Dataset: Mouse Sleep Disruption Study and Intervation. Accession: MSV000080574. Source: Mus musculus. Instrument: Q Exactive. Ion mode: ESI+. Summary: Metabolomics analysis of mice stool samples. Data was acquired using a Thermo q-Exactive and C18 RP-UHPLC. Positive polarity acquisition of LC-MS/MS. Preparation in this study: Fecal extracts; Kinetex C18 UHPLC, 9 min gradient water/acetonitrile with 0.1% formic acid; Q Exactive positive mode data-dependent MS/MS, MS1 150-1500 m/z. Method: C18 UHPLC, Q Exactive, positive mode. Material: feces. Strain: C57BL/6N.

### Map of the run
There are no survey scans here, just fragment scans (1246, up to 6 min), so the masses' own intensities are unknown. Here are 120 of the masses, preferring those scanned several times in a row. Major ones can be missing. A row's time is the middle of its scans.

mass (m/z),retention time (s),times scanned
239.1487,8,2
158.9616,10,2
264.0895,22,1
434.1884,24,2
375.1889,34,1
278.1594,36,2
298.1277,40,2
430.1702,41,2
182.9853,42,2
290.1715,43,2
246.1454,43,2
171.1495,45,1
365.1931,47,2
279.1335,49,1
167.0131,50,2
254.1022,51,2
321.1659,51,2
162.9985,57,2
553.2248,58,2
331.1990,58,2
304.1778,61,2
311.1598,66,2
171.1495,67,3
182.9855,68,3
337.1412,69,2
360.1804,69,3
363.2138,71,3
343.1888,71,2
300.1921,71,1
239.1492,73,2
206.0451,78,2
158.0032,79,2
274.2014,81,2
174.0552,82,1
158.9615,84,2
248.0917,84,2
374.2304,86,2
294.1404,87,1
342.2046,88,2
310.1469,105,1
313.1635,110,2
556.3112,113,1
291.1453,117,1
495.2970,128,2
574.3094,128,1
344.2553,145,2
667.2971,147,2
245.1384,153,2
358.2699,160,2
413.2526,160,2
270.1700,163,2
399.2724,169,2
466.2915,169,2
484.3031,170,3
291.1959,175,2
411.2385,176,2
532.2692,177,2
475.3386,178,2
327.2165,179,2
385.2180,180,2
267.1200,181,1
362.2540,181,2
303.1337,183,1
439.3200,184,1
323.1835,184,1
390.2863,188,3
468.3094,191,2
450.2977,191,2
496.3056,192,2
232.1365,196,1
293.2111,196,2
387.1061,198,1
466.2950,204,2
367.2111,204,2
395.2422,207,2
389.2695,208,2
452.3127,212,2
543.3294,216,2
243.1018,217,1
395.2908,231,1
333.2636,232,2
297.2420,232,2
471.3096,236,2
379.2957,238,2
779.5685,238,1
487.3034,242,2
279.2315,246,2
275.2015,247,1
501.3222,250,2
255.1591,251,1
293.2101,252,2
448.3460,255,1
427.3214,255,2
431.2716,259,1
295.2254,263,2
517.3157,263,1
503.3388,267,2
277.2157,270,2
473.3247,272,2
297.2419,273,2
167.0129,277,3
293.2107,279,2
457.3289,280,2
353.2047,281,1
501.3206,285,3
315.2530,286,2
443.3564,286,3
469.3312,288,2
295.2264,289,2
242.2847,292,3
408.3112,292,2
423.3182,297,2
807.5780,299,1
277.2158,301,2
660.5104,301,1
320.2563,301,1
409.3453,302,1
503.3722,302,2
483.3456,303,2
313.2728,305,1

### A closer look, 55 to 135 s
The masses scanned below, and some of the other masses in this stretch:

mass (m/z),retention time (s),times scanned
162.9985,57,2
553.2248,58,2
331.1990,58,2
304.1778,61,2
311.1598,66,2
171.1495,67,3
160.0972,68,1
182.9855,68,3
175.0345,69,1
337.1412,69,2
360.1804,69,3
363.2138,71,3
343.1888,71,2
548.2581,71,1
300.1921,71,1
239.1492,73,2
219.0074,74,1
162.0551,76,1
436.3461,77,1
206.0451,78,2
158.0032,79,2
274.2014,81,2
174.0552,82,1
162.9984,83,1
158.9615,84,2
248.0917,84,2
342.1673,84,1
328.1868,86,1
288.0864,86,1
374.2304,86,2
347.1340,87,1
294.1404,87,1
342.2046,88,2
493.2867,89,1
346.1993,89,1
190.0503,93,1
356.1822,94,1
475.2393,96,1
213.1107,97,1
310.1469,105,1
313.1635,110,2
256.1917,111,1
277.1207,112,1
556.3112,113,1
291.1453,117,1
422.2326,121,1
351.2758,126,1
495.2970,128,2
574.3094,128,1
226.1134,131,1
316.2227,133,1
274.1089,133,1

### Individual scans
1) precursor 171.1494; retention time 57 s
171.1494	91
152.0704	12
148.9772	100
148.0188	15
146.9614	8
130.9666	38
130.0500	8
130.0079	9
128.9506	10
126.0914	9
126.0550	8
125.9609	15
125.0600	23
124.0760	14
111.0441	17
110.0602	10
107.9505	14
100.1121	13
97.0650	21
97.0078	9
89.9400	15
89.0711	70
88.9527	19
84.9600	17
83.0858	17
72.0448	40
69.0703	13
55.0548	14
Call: Ion formula probably C9H19N2O+. Much of the strong signal is not assigned to this ion.

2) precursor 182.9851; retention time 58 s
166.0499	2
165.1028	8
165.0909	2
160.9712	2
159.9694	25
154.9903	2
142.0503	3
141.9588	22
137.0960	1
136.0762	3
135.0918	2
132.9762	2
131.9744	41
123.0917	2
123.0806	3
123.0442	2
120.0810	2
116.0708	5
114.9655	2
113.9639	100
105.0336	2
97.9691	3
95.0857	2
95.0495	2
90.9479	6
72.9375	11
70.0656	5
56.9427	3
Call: Reads as inorganic or metal-containing ion.

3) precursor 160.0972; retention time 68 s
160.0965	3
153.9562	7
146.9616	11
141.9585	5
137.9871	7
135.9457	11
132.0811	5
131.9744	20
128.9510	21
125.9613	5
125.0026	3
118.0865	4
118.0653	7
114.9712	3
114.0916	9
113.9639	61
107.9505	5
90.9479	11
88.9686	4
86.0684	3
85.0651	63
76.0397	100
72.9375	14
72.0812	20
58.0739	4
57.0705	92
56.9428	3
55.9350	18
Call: Likely formula C7H13NO3 ([M+H]+, ion C7H14NO3+). Likely class: Carboxylic acids and derivatives.
Possible structures for C7H13NO3 [M+H]+ (probability):
Gly-C5:0, CCCCC(=O)NCC(=O)O (30%)
Isovalerylglycine, CC(C)CC(=O)NCC(=O)O (15%)
2-methylbutyrylglycine, CCC(C)C(=O)NCC(=O)O (5%)
something else (50%)
Peaks:
m/z 57.0705 C4H9+ loss of C3H5NO3
m/z 72.0812 C4H10N+ loss of C3H4O3
m/z 76.0397 C2H6NO2+ loss of C5H8O
m/z 85.0651 C5H9O+ loss of C2H5NO2
m/z 114.0916 C6H12NO+ loss of CH2O2
m/z 118.0865 C5H12NO2+ loss of C2H2O
m/z 160.0965 C7H14NO3+ (precursor)

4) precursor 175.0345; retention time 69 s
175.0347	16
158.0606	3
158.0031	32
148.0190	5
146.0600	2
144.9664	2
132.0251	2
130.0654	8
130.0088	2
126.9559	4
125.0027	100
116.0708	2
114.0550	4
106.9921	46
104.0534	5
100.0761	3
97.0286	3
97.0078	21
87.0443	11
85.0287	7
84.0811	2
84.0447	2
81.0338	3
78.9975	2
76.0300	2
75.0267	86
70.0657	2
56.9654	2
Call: Formula: undetermined. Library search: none.

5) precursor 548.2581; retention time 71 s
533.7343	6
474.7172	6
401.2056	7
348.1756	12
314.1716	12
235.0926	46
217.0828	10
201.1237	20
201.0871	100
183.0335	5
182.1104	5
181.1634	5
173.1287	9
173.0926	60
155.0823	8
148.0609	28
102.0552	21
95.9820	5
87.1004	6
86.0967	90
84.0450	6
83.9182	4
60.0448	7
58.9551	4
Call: Likely formula C22H37N5O11 ([M+H]+, ion C22H38N5O11+).
Peaks:
m/z 60.0448 C2H6NO+
m/z 84.0450 C4H6NO+
m/z 86.0967 C5H12N+
m/z 102.0552 C4H8NO2+
m/z 155.0823 C7H11N2O2+
m/z 173.0926 C7H13N2O3+
m/z 173.1287 C8H17N2O2+
m/z 201.0871 C8H13N2O4+
m/z 201.1237 C9H17N2O3+
m/z 217.0828 C8H13N2O5+
m/z 235.0926 C8H15N2O6+
m/z 314.1716 C14H24N3O5+
m/z 348.1756 C14H26N3O7+
m/z 401.2056 C17H29N4O7+ loss of C5H9NO4

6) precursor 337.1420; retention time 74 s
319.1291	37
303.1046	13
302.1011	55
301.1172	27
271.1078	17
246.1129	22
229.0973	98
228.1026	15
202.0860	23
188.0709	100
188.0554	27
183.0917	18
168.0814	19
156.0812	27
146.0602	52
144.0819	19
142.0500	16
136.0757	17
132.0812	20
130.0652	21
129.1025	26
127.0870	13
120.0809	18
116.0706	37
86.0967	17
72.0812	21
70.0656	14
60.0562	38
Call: Likely formula C16H20N2O6 ([M+H]+, ion C16H21N2O6+).
Peaks:
m/z 70.0656 C4H8N+
m/z 72.0812 C4H10N+
m/z 86.0967 C5H12N+
m/z 116.0706 C5H10NO2+
m/z 120.0809 C8H10N+
m/z 127.0870 C6H11N2O+
m/z 129.1025 C6H13N2O+
m/z 130.0652 C9H8N+
m/z 132.0812 C9H10N+
m/z 136.0757 C8H10NO+
m/z 142.0500 C6H8NO3+ loss of C10H13NO3
m/z 144.0819 C10H10N+ loss of C6H11NO6
m/z 146.0602 C9H8NO+ loss of C7H13NO5
m/z 156.0812 C11H10N+ loss of C5H11NO6
m/z 168.0814 C12H10N+ loss of C4H11NO6
m/z 183.0917 C12H11N2+ loss of C4H10O6
m/z 188.0554 C7H10NO5+ loss of C9H11NO
m/z 188.0709 C11H10NO2+ loss of C5H11NO4
m/z 202.0860 C12H12NO2+ loss of C4H9NO4
m/z 228.1026 C14H14NO2+ loss of C2H7NO4
m/z 229.0973 C13H13N2O2+ loss of C3H8O4
m/z 246.1129 C14H16NO3+ loss of C2H5NO3
m/z 271.1078 C15H15N2O3+
m/z 301.1172 C16H17N2O4+ loss of 2 H2O
m/z 302.1011 C16H16NO5+ loss of H2O + NH3
m/z 319.1291 C16H19N2O5+ loss of H2O

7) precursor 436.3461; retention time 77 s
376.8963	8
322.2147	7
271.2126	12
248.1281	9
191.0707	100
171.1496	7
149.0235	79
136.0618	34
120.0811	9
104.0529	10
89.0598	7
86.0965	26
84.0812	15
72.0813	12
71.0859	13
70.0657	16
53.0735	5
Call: Fragments with one fitting formula: 120.0811 C8H10N+, 89.0598 C4H9O2+, 86.0965 C5H12N+, 84.0812 C5H10N+, 72.0813 C4H10N+, 71.0859 C5H11+, 70.0657 C4H8N+. Often a marker: 86.0965 (leucine or isoleucine immonium), 70.0657 (proline immonium); isomers are possible. Formula: undetermined. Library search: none.

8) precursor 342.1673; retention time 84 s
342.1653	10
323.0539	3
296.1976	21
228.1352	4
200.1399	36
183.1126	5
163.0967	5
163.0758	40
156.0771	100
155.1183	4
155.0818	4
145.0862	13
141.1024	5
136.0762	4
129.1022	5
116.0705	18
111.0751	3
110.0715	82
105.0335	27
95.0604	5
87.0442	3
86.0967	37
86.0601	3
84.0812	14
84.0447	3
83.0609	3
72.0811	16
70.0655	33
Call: Ion formula probably C15H24N3O6+. This ion alone may not settle the call.
Peaks:
m/z 70.0655 C4H8N+
m/z 72.0811 C4H10N+
m/z 84.0812 C5H10N+
m/z 86.0967 C5H12N+
m/z 95.0604 C5H7N2+
m/z 105.0335 C7H5O+
m/z 110.0715 C5H8N3+
m/z 116.0705 C5H10NO2+
m/z 129.1022 C6H13N2O+
m/z 141.1024 C7H13N2O+
m/z 145.0862 C7H13O3+ loss of C8H11N3O3
m/z 155.1183 C8H15N2O+ loss of C7H9NO5
m/z 156.0771 C6H10N3O2+ loss of C9H14O4
m/z 163.0758 C10H11O2+ loss of C5H13N3O4
m/z 163.0967 C7H15O4+ loss of C8H9N3O2
m/z 183.1126 C9H15N2O2+ loss of C6H9NO4
m/z 200.1399 C9H18N3O2+ loss of C6H6O4
m/z 228.1352 C10H18N3O3+ loss of C5H6O3
m/z 342.1653 C15H24N3O6+ (precursor)

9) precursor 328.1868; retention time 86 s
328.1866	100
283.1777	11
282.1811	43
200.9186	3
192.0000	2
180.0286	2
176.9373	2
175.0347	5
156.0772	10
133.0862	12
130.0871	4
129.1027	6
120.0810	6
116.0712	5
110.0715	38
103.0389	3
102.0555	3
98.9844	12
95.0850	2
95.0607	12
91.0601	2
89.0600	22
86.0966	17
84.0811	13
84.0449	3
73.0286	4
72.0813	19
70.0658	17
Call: Likely formula C15H25N3O5 ([M+H]+, ion C15H26N3O5+).
Peaks:
m/z 70.0658 C4H8N+
m/z 72.0813 C4H10N+
m/z 73.0286 C3H5O2+
m/z 84.0449 C4H6NO+
m/z 84.0811 C5H10N+
m/z 86.0966 C5H12N+
m/z 89.0600 C4H9O2+
m/z 95.0607 C5H7N2+
m/z 95.0850 C7H11+
m/z 102.0555 C4H8NO2+
m/z 103.0389 C4H7O3+
m/z 110.0715 C5H8N3+
m/z 116.0712 C5H10NO2+
m/z 120.0810 C8H10N+
m/z 129.1027 C6H13N2O+ loss of C9H13NO4
m/z 130.0871 C6H12NO2+ loss of C9H14N2O3
m/z 133.0862 C6H13O3+ loss of C9H13N3O2
m/z 156.0772 C6H10N3O2+ loss of C9H16O3
m/z 175.0347 C5H7N2O5+ loss of C10H19N
m/z 180.0286 C8H6NO4+
m/z 282.1811 C14H24N3O3+ loss of CH2O2
m/z 328.1866 C15H26N3O5+ (precursor)

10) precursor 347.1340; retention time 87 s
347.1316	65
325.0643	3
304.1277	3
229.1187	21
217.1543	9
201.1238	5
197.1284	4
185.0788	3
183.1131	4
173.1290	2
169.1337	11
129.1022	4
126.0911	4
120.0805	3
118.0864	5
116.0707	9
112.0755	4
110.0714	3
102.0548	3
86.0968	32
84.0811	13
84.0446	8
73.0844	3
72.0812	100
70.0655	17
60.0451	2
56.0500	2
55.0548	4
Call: Fragments with one fitting formula: 116.0707 C5H10NO2+, 86.0968 C5H12N+, 84.0811 C5H10N+, 84.0446 C4H6NO+, 72.0812 C4H10N+, 70.0655 C4H8N+. Often a marker: 86.0968 (leucine or isoleucine immonium), 70.0655 (proline immonium); isomers are possible. Formula: undetermined. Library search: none.

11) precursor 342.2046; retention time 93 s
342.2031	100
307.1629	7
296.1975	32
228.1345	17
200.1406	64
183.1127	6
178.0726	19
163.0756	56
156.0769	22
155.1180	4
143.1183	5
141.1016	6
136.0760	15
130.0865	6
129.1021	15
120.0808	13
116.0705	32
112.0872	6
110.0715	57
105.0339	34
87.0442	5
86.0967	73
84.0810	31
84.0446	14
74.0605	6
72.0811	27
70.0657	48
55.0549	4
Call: Ion formula probably C16H28N3O5+.
Peaks:
m/z 55.0549 C4H7+
m/z 70.0657 C4H8N+
m/z 72.0811 C4H10N+
m/z 74.0605 C3H8NO+
m/z 84.0446 C4H6NO+
m/z 84.0810 C5H10N+
m/z 86.0967 C5H12N+
m/z 87.0442 C4H7O2+
m/z 105.0339 C7H5O+
m/z 110.0715 C5H8N3+
m/z 112.0872 C5H10N3+
m/z 116.0705 C5H10NO2+
m/z 120.0808 C8H10N+
m/z 129.1021 C6H13N2O+
m/z 130.0865 C6H12NO2+
m/z 136.0760 C8H10NO+
m/z 141.1016 C7H13N2O+
m/z 143.1183 C7H15N2O+ loss of C9H13NO4
m/z 155.1180 C8H15N2O+ loss of C8H13NO4
m/z 156.0769 C6H10N3O2+ loss of C10H18O3
m/z 163.0756 C10H11O2+ loss of C6H17N3O3
m/z 183.1127 C9H15N2O2+ loss of C7H13NO3
m/z 200.1406 C9H18N3O2+ loss of C7H10O3
m/z 228.1345 C10H18N3O3+ loss of C6H10O2
m/z 296.1975 C15H26N3O3+ loss of CH2O2
m/z 342.2031 C16H28N3O5+ (precursor)

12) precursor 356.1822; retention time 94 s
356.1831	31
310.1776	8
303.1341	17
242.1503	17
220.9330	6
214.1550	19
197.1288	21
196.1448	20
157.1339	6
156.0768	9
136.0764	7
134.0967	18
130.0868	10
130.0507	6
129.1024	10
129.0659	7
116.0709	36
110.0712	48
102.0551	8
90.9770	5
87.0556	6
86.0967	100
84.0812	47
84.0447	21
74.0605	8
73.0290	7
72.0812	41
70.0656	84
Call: Ion formula probably C16H26N3O6+.
Peaks:
m/z 70.0656 C4H8N+
m/z 72.0812 C4H10N+
m/z 73.0290 C3H5O2+
m/z 74.0605 C3H8NO+
m/z 84.0447 C4H6NO+
m/z 84.0812 C5H10N+
m/z 86.0967 C5H12N+
m/z 87.0556 C3H7N2O+
m/z 102.0551 C4H8NO2+
m/z 110.0712 C5H8N3+
m/z 116.0709 C5H10NO2+
m/z 129.0659 C5H9N2O2+
m/z 129.1024 C6H13N2O+
m/z 130.0507 C5H8NO3+
m/z 130.0868 C6H12NO2+
m/z 134.0967 C9H12N+
m/z 136.0764 C8H10NO+
m/z 156.0768 C6H10N3O2+
m/z 157.1339 C8H17N2O+ loss of C8H9NO5
m/z 196.1448 C10H18N3O+ loss of C6H8O5
m/z 197.1288 C10H17N2O2+ loss of C6H9NO4
m/z 214.1550 C10H20N3O2+ loss of C6H6O4
m/z 242.1503 C11H20N3O3+ loss of C5H6O3
m/z 303.1341 C16H19N2O4+ loss of 2 H2O + NH3
m/z 310.1776 C15H24N3O4+ loss of CH2O2
m/z 356.1831 C16H26N3O6+ (precursor)

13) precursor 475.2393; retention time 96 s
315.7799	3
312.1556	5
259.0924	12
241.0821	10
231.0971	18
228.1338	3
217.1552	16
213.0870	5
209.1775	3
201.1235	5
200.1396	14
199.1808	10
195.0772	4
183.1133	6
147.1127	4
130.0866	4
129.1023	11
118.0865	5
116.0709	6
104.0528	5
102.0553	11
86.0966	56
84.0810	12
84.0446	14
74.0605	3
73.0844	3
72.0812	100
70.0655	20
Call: Likely formula C20H34N4O9 ([M+H]+, ion C20H35N4O9+). A better scan would help confirm this.
Possible structures for C20H34N4O9 [M+H]+ (probability):
CC(C)C(NC(=O)C(NC(=O)C(CCC(=O)O)NC(=O)C(N)CCC(=O)O)C(C)C)C(=O)O (in silico) (12%)
something else (88%)
Peaks:
m/z 70.0655 C4H8N+
m/z 72.0812 C4H10N+
m/z 84.0446 C4H6NO+
m/z 84.0810 C5H10N+
m/z 86.0966 C5H12N+
m/z 102.0553 C4H8NO2+
m/z 116.0709 C5H10NO2+
m/z 118.0865 C5H12NO2+
m/z 129.1023 C6H13N2O+
m/z 147.1127 C6H15N2O2+
m/z 183.1133 C9H15N2O2+
m/z 199.1808 C11H23N2O+
m/z 200.1396 C9H18N3O2+
m/z 201.1235 C9H17N2O3+
m/z 213.0870 C9H13N2O4+
m/z 217.1552 C10H21N2O3+
m/z 231.0971 C9H15N2O5+
m/z 241.0821 C10H13N2O5+
m/z 259.0924 C10H15N2O6+
m/z 312.1556 C14H22N3O5+ loss of C6H13NO4

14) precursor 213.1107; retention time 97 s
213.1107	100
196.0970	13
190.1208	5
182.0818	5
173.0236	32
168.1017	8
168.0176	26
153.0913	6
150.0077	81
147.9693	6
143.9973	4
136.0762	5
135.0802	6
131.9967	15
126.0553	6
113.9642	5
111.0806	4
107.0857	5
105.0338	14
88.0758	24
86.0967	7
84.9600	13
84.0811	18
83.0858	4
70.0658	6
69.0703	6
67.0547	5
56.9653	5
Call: Fragments with one fitting formula: 107.0857 C8H11+, 88.0758 C4H10NO+, 84.0811 C5H10N+, 83.0858 C6H11+, 70.0658 C4H8N+, 69.0703 C5H9+, 67.0547 C5H7+. Often a marker: 84.0811 (lysine or pipecolate immonium); isomers are possible. Formula: undetermined. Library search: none.

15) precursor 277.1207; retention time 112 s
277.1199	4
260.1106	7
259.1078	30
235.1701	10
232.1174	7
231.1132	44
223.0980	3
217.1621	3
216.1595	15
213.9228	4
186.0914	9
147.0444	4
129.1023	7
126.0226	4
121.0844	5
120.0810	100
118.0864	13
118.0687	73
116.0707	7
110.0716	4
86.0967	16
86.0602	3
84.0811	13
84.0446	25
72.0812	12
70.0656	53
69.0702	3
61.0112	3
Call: [M+H]+ of C14H16N2O4; a weak lead is 3-(5-benzyl-3,6-dioxopiperazin-2-yl)propanoic acid, O=C(O)CCC1NC(=O)C(Cc2ccccc2)NC1=O or something close to it. Likely class: Carboxylic acids and derivatives.
Peaks:
m/z 70.0656 C4H8N+
m/z 72.0812 C4H10N+
m/z 84.0446 C4H6NO+ loss of C10H11NO3
m/z 84.0811 C5H10N+ loss of C9H7NO4
m/z 86.0967 C5H12N+ loss of C9H5NO4
m/z 116.0707 C5H10NO2+ loss of C9H7NO2
m/z 118.0864 C5H12NO2+ loss of C9H5NO2
m/z 120.0810 C8H10N+ loss of C6H7NO4
m/z 129.1023 C6H13N2O+ loss of C8H4O3
m/z 147.0444 C9H7O2+ loss of C5H10N2O2
m/z 186.0914 C12H12NO+ loss of C2H5NO3
m/z 231.1132 C13H15N2O2+ loss of CH2O2
m/z 259.1078 C14H15N2O3+ loss of H2O
m/z 277.1199 C14H17N2O4+ (precursor)

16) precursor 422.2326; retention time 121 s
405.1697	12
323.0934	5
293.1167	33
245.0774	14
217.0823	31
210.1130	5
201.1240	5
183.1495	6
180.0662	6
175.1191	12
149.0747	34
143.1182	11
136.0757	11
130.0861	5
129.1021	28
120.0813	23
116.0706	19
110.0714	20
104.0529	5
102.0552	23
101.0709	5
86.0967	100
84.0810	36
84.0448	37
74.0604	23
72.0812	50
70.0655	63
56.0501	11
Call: Fragments with one fitting formula: 120.0813 C8H10N+, 116.0706 C5H10NO2+, 102.0552 C4H8NO2+, 86.0967 C5H12N+, 84.0810 C5H10N+, 84.0448 C4H6NO+, 74.0604 C3H8NO+, 72.0812 C4H10N+, 70.0655 C4H8N+, 56.0501 C3H6N+. Often a marker: 120.0813 (phenylalanine immonium), 86.0967 (leucine or isoleucine immonium), 84.0810 (lysine or pipecolate immonium); isomers are possible. Formula: undetermined. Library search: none.

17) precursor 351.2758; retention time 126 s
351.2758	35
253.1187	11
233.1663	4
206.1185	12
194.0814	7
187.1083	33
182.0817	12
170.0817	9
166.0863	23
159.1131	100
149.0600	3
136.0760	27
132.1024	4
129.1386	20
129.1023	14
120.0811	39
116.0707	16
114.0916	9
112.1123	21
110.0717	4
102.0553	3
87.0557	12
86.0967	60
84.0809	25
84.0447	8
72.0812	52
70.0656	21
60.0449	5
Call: Likely formula C19H34N4O2 ([M+H]+, ion C19H35N4O2+). A better scan would help confirm this.
Possible structures for C19H34N4O2 [M+H]+ (probability):
NCCCNCCCCNCCCNC(=O)CCc1ccc(O)cc1 (33%)
NCCCNCCCCNCCCNC(=O)CCc1ccccc1O (4%)
NCCCNCCCCNCCCNC(=O)CCc1cccc(O)c1 (4%)
something else (59%)
Peaks:
m/z 60.0449 C2H6NO+
m/z 70.0656 C4H8N+
m/z 72.0812 C4H10N+
m/z 84.0447 C4H6NO+
m/z 84.0809 C5H10N+
m/z 86.0967 C5H12N+
m/z 87.0557 C3H7N2O+
m/z 112.1123 C7H14N+
m/z 114.0916 C6H12NO+
m/z 116.0707 C5H10NO2+
m/z 120.0811 C8H10N+
m/z 129.1023 C6H13N2O+
m/z 129.1386 C7H17N2+
m/z 132.1024 C6H14NO2+
m/z 136.0760 C8H10NO+
m/z 159.1131 C7H15N2O2+ loss of C12H20N2
m/z 166.0863 C9H12NO2+ loss of C10H23N3
m/z 206.1185 C12H16NO2+ loss of C7H19N3
m/z 233.1663 C14H21N2O+ loss of C5H14N2O
m/z 351.2758 C19H35N4O2+ (precursor)

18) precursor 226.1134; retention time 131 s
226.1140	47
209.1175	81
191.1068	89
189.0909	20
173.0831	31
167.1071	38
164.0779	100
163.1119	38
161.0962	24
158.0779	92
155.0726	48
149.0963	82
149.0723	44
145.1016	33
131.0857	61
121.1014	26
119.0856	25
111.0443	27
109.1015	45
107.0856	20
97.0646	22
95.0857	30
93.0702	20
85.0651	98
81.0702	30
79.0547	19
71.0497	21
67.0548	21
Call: Formula: undetermined. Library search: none.

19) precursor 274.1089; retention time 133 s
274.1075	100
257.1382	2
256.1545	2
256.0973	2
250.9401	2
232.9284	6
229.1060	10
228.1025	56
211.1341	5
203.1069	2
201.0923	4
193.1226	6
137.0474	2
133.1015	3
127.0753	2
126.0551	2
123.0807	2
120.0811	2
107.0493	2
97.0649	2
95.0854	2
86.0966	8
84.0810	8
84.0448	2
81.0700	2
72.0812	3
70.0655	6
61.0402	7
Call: Mass differences fit CH2O2 to 228.1025. Formula candidates: C15H16NO4+ 0.82. If right, neutral C15H15NO4, [M+H]+. If C15H16NO4+: peaks explained: 228.1025 C14H14NO2+, 203.1069 C13H15O2+, 201.0923 C13H13O2+, 133.1015 C10H13+, 127.0753 C7H11O2+, 126.0551 C6H8NO2+, 84.0810 C5H10N+, 72.0812 C4H10N+, 70.0655 C4H8N+. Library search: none.

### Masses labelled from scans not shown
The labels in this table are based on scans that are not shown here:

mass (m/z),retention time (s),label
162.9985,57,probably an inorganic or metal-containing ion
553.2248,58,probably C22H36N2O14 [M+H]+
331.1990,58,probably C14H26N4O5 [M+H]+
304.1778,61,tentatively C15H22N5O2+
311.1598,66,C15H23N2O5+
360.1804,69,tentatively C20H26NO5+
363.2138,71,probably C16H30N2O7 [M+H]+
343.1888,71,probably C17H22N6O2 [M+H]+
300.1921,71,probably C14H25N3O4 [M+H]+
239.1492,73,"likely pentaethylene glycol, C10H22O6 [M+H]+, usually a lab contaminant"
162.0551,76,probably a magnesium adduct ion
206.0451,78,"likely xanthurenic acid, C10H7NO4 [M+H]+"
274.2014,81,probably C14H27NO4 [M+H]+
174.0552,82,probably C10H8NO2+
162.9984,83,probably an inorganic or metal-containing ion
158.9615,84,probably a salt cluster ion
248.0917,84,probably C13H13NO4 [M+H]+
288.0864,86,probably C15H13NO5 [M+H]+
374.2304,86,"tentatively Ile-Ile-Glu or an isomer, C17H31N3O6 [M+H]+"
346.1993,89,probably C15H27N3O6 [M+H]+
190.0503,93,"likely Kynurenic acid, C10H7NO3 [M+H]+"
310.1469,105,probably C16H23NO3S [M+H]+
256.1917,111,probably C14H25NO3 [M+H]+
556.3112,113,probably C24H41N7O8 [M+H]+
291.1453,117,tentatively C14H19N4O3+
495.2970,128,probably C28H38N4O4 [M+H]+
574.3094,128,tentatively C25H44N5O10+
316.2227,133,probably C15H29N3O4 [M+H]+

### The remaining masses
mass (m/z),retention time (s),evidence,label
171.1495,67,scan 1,tentatively C9H19N2O+ (the spectrum may be mixed)
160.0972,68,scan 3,probably C7H13NO3 [M+H]+
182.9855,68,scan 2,probably an inorganic or metal-containing ion
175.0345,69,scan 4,unassigned
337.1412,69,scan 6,probably C16H20N2O6 [M+H]+
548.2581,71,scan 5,probably C22H37N5O11 [M+H]+
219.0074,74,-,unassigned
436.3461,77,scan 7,unassigned
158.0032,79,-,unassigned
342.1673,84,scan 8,tentatively C15H24N3O6+
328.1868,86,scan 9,probably C15H25N3O5 [M+H]+
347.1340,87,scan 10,unassigned
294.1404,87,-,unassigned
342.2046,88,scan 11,tentatively C16H28N3O5+
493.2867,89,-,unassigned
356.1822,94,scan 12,tentatively C16H26N3O6+
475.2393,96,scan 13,probably C20H34N4O9 [M+H]+
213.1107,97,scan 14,unassigned
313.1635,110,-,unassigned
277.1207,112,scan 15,"tentatively 3-(5-benzyl-3,6-dioxopiperazin-2-yl)propanoic acid or an isomer, C14H16N2O4 [M+H]+"
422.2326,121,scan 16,unassigned
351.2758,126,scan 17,probably C19H34N4O2 [M+H]+
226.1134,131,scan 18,unassigned
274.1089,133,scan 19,unassigned